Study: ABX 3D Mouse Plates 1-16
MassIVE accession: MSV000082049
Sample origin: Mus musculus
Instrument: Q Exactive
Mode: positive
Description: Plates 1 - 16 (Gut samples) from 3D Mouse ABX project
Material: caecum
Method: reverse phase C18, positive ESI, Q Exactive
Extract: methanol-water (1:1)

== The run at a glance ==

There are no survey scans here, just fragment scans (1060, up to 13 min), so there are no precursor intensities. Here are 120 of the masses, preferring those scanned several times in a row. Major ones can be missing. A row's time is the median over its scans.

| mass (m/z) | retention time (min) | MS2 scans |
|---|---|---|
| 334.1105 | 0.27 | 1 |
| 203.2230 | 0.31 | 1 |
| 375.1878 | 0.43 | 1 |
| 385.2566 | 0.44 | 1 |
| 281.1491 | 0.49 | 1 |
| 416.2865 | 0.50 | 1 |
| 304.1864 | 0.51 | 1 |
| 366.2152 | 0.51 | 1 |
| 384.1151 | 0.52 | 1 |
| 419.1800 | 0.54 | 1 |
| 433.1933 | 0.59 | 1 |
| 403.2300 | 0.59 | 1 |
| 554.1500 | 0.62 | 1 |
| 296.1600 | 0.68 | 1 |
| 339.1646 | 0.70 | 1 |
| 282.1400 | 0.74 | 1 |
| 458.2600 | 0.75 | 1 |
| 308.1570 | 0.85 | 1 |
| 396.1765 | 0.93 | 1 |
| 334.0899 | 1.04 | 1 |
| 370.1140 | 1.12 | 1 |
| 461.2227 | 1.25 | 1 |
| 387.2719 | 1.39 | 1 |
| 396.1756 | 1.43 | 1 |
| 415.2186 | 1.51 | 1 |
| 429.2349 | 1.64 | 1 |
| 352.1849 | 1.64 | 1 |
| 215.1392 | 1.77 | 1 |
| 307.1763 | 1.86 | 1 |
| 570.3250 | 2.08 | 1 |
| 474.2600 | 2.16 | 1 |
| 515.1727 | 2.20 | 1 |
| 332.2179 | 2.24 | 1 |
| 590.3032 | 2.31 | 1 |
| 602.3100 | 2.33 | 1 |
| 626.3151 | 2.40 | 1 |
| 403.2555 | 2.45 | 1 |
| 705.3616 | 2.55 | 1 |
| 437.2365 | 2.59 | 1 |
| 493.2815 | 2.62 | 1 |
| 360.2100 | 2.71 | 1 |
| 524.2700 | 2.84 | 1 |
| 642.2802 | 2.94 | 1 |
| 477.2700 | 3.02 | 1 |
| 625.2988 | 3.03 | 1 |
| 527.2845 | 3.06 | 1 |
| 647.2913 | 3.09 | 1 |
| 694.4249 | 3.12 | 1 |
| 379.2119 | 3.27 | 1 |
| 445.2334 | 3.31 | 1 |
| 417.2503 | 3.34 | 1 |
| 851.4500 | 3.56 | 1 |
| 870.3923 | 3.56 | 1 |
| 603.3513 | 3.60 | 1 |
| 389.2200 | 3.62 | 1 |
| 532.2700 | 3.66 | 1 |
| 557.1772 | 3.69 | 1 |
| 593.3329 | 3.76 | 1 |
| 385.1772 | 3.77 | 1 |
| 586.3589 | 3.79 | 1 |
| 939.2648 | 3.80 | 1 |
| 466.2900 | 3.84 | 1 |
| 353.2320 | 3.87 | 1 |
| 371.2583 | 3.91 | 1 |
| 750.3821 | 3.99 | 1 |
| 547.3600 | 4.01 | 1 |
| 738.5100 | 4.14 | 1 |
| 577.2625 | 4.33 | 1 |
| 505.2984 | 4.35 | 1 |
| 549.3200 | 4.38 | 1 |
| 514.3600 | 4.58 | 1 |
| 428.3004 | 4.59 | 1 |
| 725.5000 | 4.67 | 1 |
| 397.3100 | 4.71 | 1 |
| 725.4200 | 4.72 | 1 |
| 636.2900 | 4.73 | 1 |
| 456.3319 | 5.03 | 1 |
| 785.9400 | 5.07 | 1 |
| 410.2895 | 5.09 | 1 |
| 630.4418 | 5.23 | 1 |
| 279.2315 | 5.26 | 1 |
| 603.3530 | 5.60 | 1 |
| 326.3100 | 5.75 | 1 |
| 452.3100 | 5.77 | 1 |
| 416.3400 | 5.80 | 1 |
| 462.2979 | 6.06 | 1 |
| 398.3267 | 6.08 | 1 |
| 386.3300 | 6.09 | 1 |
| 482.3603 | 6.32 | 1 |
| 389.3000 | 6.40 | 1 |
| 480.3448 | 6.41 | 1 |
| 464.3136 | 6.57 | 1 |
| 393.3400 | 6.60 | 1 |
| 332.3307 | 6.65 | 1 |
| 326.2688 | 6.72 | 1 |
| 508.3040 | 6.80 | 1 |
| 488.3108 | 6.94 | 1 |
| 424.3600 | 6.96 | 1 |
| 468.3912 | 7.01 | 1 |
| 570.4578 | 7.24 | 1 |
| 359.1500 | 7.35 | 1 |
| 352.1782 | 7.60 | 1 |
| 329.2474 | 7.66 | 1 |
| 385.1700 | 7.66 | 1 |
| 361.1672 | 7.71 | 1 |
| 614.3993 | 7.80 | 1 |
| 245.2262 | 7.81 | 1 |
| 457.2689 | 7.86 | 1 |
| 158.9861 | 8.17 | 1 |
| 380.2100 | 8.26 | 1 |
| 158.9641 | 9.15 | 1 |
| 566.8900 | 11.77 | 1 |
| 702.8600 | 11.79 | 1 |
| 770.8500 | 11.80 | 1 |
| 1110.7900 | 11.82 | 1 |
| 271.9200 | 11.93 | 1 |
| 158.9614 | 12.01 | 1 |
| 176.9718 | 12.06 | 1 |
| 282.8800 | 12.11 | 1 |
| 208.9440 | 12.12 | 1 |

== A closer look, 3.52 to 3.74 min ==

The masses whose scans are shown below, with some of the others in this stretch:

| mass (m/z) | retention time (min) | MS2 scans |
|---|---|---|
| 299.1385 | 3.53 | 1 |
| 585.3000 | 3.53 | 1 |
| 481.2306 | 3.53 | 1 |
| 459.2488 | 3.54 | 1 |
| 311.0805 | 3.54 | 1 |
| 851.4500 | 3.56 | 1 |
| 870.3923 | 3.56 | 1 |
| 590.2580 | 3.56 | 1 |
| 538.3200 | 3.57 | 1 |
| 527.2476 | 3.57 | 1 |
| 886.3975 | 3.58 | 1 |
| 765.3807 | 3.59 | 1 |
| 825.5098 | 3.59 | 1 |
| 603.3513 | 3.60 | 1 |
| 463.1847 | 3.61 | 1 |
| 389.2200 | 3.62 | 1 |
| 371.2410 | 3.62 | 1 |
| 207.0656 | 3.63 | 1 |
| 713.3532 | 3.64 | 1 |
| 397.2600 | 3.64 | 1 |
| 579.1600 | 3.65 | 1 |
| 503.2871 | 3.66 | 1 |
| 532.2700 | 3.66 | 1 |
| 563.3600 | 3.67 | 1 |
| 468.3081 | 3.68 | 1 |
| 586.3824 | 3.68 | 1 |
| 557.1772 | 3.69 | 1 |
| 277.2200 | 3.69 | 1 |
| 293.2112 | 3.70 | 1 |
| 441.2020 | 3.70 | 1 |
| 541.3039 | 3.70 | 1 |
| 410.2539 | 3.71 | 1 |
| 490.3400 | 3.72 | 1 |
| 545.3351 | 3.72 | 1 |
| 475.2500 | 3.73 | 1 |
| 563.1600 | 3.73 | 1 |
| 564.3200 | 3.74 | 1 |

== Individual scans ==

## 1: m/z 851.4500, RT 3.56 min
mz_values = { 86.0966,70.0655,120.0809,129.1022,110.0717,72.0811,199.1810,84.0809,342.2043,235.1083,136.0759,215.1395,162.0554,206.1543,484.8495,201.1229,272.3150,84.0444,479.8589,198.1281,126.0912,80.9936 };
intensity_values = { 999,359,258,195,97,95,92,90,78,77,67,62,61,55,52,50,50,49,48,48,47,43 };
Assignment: By mass alone: 136.0759 C8H10NO+, 129.1022 C6H13N2O+, 120.0809 C8H10N+, 110.0717 C5H8N3+, 86.0966 C5H12N+, 84.0809 C5H10N+, 72.0811 C4H10N+, 70.0655 C4H8N+. Possible markers: 120.0809 (phenylalanine immonium), 86.0966 (leucine or isoleucine immonium), 70.0655 (proline immonium). No confident formula. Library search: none.

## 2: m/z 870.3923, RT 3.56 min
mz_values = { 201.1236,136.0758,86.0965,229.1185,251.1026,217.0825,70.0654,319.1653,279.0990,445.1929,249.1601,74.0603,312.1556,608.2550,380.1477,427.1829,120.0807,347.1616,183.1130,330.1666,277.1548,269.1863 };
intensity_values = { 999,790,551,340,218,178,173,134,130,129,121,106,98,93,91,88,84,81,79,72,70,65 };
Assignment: Ion formula probably C38H60N7O14S+. Confidence 0.65.
Peak assignments: 319.1653 C17H23N2O4+ | 312.1556 C14H22N3O5+ | 279.0990 C14H11N6O+ | 277.1548 C15H21N2O3+ | 269.1863 C14H25N2O3+ | 251.1026 C12H15N2O4+ | 249.1601 C14H21N2O2+ | 229.1185 C10H17N2O4+ | 201.1236 C9H17N2O3+ | 183.1130 C9H15N2O2+ | 136.0758 C8H10NO+ | 120.0807 C8H10N+ | 86.0965 C5H12N+ | 74.0603 C3H8NO+ | 70.0654 C4H8N+

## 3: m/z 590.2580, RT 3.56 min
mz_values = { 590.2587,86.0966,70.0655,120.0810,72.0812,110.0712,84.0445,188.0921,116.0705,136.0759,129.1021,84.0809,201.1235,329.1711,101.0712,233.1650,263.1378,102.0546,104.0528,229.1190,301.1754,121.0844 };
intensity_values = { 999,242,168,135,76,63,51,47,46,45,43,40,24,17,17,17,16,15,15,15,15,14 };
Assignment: By mass alone: 136.0759 C8H10NO+, 129.1021 C6H13N2O+, 120.0810 C8H10N+, 116.0705 C5H10NO2+, 110.0712 C5H8N3+, 102.0546 C4H8NO2+, 101.0712 C4H9N2O+, 86.0966 C5H12N+, 84.0809 C5H10N+, 84.0445 C4H6NO+, 72.0812 C4H10N+, 70.0655 C4H8N+. Possible markers: 136.0759 (tyrosine immonium), 120.0810 (phenylalanine immonium), 110.0712 (histidine immonium). No confident formula. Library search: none.

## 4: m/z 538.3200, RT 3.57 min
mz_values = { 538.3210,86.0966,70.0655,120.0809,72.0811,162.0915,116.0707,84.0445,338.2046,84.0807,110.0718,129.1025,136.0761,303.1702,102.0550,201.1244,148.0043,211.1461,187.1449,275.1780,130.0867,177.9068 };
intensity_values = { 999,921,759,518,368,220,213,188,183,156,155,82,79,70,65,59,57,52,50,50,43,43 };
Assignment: C24H45N5NaO7+; most likely C24H45N5O7 as [M+Na]+. No structure assigned. Another ion of the same compound would help confirm this. Confidence 0.72.
Peak assignments: 538.3210 C24H45N5NaO7+ (precursor) | 162.0915 C10H12NO+ | 136.0761 C8H10NO+ | 130.0867 C6H12NO2+ | 129.1025 C6H13N2O+ | 120.0809 C8H10N+ | 116.0707 C5H10NO2+ | 110.0718 C5H8N3+ | 102.0550 C4H8NO2+ | 86.0966 C5H12N+ | 84.0807 C5H10N+ | 84.0445 C4H6NO+ | 72.0811 C4H10N+ | 70.0655 C4H8N+

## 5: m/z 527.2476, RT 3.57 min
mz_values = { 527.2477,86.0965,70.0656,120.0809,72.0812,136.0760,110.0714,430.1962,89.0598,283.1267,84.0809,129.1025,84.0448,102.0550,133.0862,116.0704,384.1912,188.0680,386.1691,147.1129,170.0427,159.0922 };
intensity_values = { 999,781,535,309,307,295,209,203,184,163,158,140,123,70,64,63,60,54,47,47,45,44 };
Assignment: C25H36N4NaO7+; most likely C25H36N4O7 as [M+Na]+. No structure assigned. Confidence 0.88. Likely class: Carboxylic acids and derivatives. Another ion of the same compound would help confirm this.
Peak assignments: 527.2477 C25H36N4NaO7+ (precursor) | 386.1691 C18H25N3NaO5+ | 283.1267 C11H20N2NaO5+ | 188.0680 C9H11NNaO2+ | 170.0427 C5H9NNaO4+ | 159.0922 C10H11N2+ | 147.1129 C6H15N2O2+ | 136.0760 C8H10NO+ | 129.1025 C6H13N2O+ | 120.0809 C8H10N+ | 116.0704 C5H10NO2+ | 110.0714 C5H8N3+ | 102.0550 C4H8NO2+ | 86.0965 C5H12N+ | 84.0809 C5H10N+ | 84.0448 C4H6NO+ | 72.0812 C4H10N+ | 70.0656 C4H8N+

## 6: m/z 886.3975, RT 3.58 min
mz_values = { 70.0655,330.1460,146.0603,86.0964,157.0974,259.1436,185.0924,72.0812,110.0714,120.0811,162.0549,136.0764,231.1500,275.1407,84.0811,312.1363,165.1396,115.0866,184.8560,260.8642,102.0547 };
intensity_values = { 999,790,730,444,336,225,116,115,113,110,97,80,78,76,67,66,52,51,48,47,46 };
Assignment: By mass alone: 157.0974 C7H13N2O2+, 136.0764 C8H10NO+, 120.0811 C8H10N+, 115.0866 C5H11N2O+, 110.0714 C5H8N3+, 86.0964 C5H12N+, 84.0811 C5H10N+, 72.0812 C4H10N+, 70.0655 C4H8N+. Possible markers: 86.0964 (leucine or isoleucine immonium), 70.0655 (proline immonium). No confident formula. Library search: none.

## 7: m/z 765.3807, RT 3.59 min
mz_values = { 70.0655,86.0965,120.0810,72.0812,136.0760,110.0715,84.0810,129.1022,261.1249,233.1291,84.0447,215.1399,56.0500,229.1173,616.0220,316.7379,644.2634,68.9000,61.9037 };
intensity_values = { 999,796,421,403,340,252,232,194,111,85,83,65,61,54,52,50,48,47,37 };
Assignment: By mass alone: 136.0760 C8H10NO+, 129.1022 C6H13N2O+, 120.0810 C8H10N+, 110.0715 C5H8N3+, 86.0965 C5H12N+, 84.0810 C5H10N+, 84.0447 C4H6NO+, 72.0812 C4H10N+, 70.0655 C4H8N+, 56.0500 C3H6N+. Possible markers: 136.0760 (tyrosine immonium), 120.0810 (phenylalanine immonium), 110.0715 (histidine immonium). No confident formula. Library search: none.

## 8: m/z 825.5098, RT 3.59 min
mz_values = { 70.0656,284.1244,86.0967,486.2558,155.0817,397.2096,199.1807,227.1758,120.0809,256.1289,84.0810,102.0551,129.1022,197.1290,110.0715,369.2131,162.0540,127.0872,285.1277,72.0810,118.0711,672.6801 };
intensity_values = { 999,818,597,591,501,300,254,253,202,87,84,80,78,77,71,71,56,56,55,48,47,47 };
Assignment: Ion formula probably C39H69N8O11+. Confidence 0.77.
Peak assignments: 486.2558 C21H36N5O8+ | 284.1244 C12H18N3O5+ | 256.1289 C11H18N3O4+ | 227.1758 C12H23N2O2+ | 199.1807 C11H23N2O+ | 197.1290 C10H17N2O2+ | 155.0817 C7H11N2O2+ | 129.1022 C6H13N2O+ | 127.0872 C6H11N2O+ | 120.0809 C8H10N+ | 110.0715 C5H8N3+ | 102.0551 C4H8NO2+ | 86.0967 C5H12N+ | 84.0810 C5H10N+ | 72.0810 C4H10N+ | 70.0656 C4H8N+

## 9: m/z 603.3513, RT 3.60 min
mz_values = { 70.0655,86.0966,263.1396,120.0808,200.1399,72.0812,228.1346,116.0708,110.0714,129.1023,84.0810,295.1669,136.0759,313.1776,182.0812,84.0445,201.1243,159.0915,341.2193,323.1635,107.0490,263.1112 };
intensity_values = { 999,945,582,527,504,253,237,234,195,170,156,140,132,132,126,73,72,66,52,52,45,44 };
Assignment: C30H47N6O7+; most likely C30H46N6O7 as [M+H]+. No structure assigned. Confidence 0.88.
Peak assignments: 341.2193 C16H29N4O4+ | 313.1776 C16H21N6O+ | 295.1669 C16H19N6+ | 263.1396 C14H19N2O3+ | 228.1346 C10H18N3O3+ | 201.1243 C9H17N2O3+ | 200.1399 C9H18N3O2+ | 182.0812 C9H12NO3+ | 159.0915 C10H11N2+ | 136.0759 C8H10NO+ | 129.1023 C6H13N2O+ | 120.0808 C8H10N+ | 116.0708 C5H10NO2+ | 110.0714 C5H8N3+ | 107.0490 C7H7O+ | 86.0966 C5H12N+ | 84.0810 C5H10N+ | 84.0445 C4H6NO+ | 72.0812 C4H10N+ | 70.0655 C4H8N+
Chance of each structure for C30H46N6O7 [M+H]+: 11% CCC(C)C(NC(=O)C(N)CC(N)=O)C(=O)NC(C(=O)N1CCCC1C(=O)NC(Cc1ccccc1)C(=O)O)C(C)CC (in silico) | 89% none of these

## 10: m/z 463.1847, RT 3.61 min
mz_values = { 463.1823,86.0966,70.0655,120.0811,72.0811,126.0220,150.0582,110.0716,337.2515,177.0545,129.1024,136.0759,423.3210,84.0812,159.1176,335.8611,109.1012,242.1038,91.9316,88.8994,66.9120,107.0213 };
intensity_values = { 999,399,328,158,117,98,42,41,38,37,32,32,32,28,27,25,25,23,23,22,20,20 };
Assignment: Tentatively Diferuloyl putrescine, COc1cc(C=CC(=O)NCCCCNC(=O)C=Cc2ccc(O)c(OC)c2)ccc1O (C24H28N2O6, [M+Na]+). Confidence 0.64. Likely class: Cinnamic acids and derivatives.
Peak assignments: 463.1823 C24H28N2NaO6+ (precursor) | 177.0545 C10H9O3+ | 159.1176 C12H15+ | 136.0759 C8H10NO+ | 129.1024 C6H13N2O+ | 120.0811 C8H10N+ | 109.1012 C8H13+ | 107.0213 C3H4N2NaO+ | 86.0966 C5H12N+ | 84.0812 C5H10N+ | 72.0811 C4H10N+ | 70.0655 C4H8N+
Chance of each structure for C24H28N2O6 [M+Na]+: 64% Diferuloyl putrescine, COc1cc(C=CC(=O)NCCCCNC(=O)C=Cc2ccc(O)c(OC)c2)ccc1O | 5% COc1ccc(C=CC(=O)NCCCCNC(=O)C=Cc2ccc(OC)c(O)c2)cc1O | 31% none of these

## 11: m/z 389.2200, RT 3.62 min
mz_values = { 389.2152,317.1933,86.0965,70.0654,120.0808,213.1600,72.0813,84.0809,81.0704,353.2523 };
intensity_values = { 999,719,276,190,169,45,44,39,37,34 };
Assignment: By mass alone: 120.0808 C8H10N+, 86.0965 C5H12N+, 84.0809 C5H10N+, 81.0704 C6H9+, 72.0813 C4H10N+, 70.0654 C4H8N+. Possible markers: 120.0808 (phenylalanine immonium), 86.0965 (leucine or isoleucine immonium), 70.0654 (proline immonium). No confident formula. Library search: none.

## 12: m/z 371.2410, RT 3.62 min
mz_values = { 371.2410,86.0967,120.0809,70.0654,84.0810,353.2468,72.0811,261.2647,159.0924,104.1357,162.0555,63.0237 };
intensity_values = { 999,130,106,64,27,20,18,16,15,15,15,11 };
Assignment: By mass alone: 159.0924 C10H11N2+, 120.0809 C8H10N+, 86.0967 C5H12N+, 84.0810 C5H10N+, 72.0811 C4H10N+, 70.0654 C4H8N+. Possible markers: 120.0809 (phenylalanine immonium), 86.0967 (leucine or isoleucine immonium), 84.0810 (lysine or pipecolate immonium). No confident formula. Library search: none.

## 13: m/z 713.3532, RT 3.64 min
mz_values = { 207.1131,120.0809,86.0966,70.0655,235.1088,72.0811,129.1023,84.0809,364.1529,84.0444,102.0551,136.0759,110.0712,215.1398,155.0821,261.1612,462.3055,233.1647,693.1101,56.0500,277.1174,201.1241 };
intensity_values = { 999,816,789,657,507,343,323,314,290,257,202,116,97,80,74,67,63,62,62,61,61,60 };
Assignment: By mass alone: 155.0821 C7H11N2O2+, 136.0759 C8H10NO+, 129.1023 C6H13N2O+, 120.0809 C8H10N+, 110.0712 C5H8N3+, 102.0551 C4H8NO2+, 86.0966 C5H12N+, 84.0809 C5H10N+, 84.0444 C4H6NO+, 72.0811 C4H10N+, 70.0655 C4H8N+, 56.0500 C3H6N+. Possible markers: 120.0809 (phenylalanine immonium), 86.0966 (leucine or isoleucine immonium), 84.0809 (lysine or pipecolate immonium). No confident formula. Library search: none.

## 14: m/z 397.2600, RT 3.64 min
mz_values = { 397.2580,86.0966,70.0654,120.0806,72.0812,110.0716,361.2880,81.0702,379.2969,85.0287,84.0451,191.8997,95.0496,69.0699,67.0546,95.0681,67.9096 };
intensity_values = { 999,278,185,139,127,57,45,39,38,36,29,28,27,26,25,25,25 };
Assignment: Candidate ion formulas, none certain: C23H33N4O2+, score 0.76. If right, neutral C23H32N4O2, [M+H]+. Assuming C23H33N4O2+: assigned ions: 120.0806 C8H10N+, 110.0716 C5H8N3+, 95.0496 C6H7O+, 86.0966 C5H12N+, 85.0287 C4H5O2+, 84.0451 C4H6NO+, 81.0702 C6H9+, 72.0812 C4H10N+, 70.0654 C4H8N+, 69.0699 C5H9+, 67.0546 C5H7+. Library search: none.

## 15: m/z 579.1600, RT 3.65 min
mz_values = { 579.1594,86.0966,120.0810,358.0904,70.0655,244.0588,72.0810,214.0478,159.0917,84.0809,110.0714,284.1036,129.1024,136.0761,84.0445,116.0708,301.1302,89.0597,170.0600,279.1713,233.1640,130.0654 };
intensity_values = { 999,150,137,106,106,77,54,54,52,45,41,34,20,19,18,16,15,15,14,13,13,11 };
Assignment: By mass alone: 159.0917 C10H11N2+, 136.0761 C8H10NO+, 130.0654 C9H8N+, 129.1024 C6H13N2O+, 120.0810 C8H10N+, 116.0708 C5H10NO2+, 110.0714 C5H8N3+, 89.0597 C4H9O2+, 86.0966 C5H12N+, 84.0809 C5H10N+, 84.0445 C4H6NO+, 72.0810 C4H10N+, 70.0655 C4H8N+. Possible markers: 159.0917 (tryptophan immonium), 120.0810 (phenylalanine immonium), 110.0714 (histidine immonium). No confident formula. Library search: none.

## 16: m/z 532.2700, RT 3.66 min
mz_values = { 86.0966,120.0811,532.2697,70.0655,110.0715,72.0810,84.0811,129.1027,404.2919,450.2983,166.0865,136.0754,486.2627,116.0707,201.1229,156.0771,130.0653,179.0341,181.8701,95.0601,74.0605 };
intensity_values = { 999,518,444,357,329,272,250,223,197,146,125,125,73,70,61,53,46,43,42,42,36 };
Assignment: By mass alone: 156.0771 C6H10N3O2+, 129.1027 C6H13N2O+, 120.0811 C8H10N+, 116.0707 C5H10NO2+, 110.0715 C5H8N3+, 86.0966 C5H12N+, 84.0811 C5H10N+, 72.0810 C4H10N+, 70.0655 C4H8N+. Possible markers: 120.0811 (phenylalanine immonium), 110.0715 (histidine immonium), 86.0966 (leucine or isoleucine immonium). Candidate ion formulas, none certain: C24H42N3O8S+, score 0.13. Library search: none.

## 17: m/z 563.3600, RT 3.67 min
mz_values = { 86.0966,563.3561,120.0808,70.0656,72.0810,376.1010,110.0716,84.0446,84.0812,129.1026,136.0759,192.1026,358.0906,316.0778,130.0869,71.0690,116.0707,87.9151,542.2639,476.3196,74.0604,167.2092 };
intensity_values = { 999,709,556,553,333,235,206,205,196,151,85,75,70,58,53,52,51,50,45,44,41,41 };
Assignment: By mass alone: 136.0759 C8H10NO+, 130.0869 C6H12NO2+, 129.1026 C6H13N2O+, 120.0808 C8H10N+, 116.0707 C5H10NO2+, 110.0716 C5H8N3+, 86.0966 C5H12N+, 84.0812 C5H10N+, 84.0446 C4H6NO+, 72.0810 C4H10N+, 70.0656 C4H8N+. Possible markers: 120.0808 (phenylalanine immonium), 110.0716 (histidine immonium), 86.0966 (leucine or isoleucine immonium). No confident formula. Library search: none.

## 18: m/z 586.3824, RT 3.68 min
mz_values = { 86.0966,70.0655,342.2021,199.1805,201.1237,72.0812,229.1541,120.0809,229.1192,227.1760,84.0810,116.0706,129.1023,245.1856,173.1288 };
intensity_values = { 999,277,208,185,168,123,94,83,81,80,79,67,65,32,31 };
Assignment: C28H52N5O8+; most likely C28H51N5O8 as [M+H]+. No structure assigned. Confidence 0.89.
Peak assignments: 342.2021 C16H28N3O5+ | 229.1541 C11H21N2O3+ | 229.1192 C10H17N2O4+ | 227.1760 C12H23N2O2+ | 201.1237 C9H17N2O3+ | 199.1805 C11H23N2O+ | 129.1023 C6H13N2O+ | 120.0809 C8H10N+ | 116.0706 C5H10NO2+ | 86.0966 C5H12N+ | 84.0810 C5H10N+ | 72.0812 C4H10N+ | 70.0655 C4H8N+

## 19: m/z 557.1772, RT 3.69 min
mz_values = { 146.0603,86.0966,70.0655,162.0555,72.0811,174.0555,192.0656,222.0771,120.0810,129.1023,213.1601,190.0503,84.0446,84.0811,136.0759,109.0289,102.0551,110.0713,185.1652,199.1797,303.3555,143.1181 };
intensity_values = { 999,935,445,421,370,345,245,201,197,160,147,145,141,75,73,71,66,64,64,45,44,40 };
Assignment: By mass alone: 136.0759 C8H10NO+, 129.1023 C6H13N2O+, 120.0810 C8H10N+, 110.0713 C5H8N3+, 109.0289 C6H5O2+, 102.0551 C4H8NO2+, 86.0966 C5H12N+, 84.0811 C5H10N+, 84.0446 C4H6NO+, 72.0811 C4H10N+, 70.0655 C4H8N+. Possible markers: 120.0810 (phenylalanine immonium), 86.0966 (leucine or isoleucine immonium), 70.0655 (proline immonium). Candidate ion formulas, none certain: C27H29N2O11+, score 0.10. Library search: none.

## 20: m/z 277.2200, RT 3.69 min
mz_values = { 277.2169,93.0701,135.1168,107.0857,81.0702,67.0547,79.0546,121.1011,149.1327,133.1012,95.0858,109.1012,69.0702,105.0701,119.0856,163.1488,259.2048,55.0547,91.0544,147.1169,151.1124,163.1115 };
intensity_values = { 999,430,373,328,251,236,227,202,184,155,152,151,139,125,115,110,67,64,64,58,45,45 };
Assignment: By mass alone: 69.0702 C5H9+, 67.0547 C5H7+, 55.0547 C4H7+. Candidate ion formulas, none certain: C15H33O2S+, score 0.18. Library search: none.

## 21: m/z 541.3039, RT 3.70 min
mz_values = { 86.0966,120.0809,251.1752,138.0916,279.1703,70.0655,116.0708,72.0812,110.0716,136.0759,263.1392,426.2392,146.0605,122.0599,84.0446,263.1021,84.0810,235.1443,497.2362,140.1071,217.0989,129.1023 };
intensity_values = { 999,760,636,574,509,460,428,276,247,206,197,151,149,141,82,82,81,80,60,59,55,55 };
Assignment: Ion formula probably C29H41N4O6+. A better scan would help confirm this. Confidence 0.72.
Peak assignments: 426.2392 C24H32N3O4+ | 279.1703 C15H23N2O3+ | 263.1392 C14H19N2O3+ | 263.1021 C13H15N2O4+ | 251.1752 C14H23N2O2+ | 235.1443 C13H19N2O2+ | 146.0605 C9H8NO+ | 140.1071 C8H14NO+ | 138.0916 C8H12NO+ | 136.0759 C8H10NO+ | 129.1023 C6H13N2O+ | 122.0599 C7H8NO+ | 120.0809 C8H10N+ | 116.0708 C5H10NO2+ | 110.0716 C5H8N3+ | 86.0966 C5H12N+ | 84.0810 C5H10N+ | 84.0446 C4H6NO+ | 72.0812 C4H10N+ | 70.0655 C4H8N+

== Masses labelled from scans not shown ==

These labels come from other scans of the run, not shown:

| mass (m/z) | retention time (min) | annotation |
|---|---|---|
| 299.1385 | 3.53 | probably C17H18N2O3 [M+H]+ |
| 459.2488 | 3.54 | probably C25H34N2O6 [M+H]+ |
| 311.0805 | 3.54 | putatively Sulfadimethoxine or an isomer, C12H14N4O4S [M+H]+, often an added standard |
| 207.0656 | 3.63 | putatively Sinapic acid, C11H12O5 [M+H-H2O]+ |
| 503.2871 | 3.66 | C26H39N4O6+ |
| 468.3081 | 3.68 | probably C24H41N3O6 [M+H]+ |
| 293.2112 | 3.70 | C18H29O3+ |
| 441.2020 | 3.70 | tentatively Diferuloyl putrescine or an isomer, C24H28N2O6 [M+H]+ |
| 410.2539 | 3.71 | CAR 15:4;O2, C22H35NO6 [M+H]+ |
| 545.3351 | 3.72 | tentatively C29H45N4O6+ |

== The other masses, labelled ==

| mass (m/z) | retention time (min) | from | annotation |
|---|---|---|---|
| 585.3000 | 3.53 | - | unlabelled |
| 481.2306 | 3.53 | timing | probably [M+Na]+ of the molecule that gives 459.2488 (C25H34N2O6) |
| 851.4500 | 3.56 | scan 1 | unlabelled |
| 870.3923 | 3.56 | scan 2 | tentatively C38H60N7O14S+ |
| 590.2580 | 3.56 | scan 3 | unlabelled |
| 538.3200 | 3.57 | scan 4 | probably C24H45N5O7 [M+Na]+ |
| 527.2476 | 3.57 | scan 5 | probably C25H36N4O7 [M+Na]+ |
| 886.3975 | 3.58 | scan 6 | unlabelled |
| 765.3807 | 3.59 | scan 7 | unlabelled |
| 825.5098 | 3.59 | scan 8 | tentatively C39H69N8O11+ |
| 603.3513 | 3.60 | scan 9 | probably C30H46N6O7 [M+H]+ |
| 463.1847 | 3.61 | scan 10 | tentatively Diferuloyl putrescine, C24H28N2O6 [M+Na]+ |
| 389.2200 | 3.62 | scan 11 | unlabelled |
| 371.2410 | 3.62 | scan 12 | unlabelled |
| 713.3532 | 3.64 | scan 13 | unlabelled |
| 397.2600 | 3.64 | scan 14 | unlabelled |
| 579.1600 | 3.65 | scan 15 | unlabelled |
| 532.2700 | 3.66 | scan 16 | unlabelled |
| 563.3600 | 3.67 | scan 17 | unlabelled |
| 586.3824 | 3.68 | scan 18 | probably C28H51N5O8 [M+H]+ |
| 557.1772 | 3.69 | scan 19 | unlabelled |
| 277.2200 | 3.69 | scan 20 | unlabelled |
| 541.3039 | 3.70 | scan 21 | tentatively C29H41N4O6+ |
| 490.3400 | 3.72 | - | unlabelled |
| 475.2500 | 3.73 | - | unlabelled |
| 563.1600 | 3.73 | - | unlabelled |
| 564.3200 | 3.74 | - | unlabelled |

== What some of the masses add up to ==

- At 3.54 min, 2 masses probably come from one molecule, C25H34N2O6: 459.2488 [M+H]+ and 481.2306 [M+Na]+.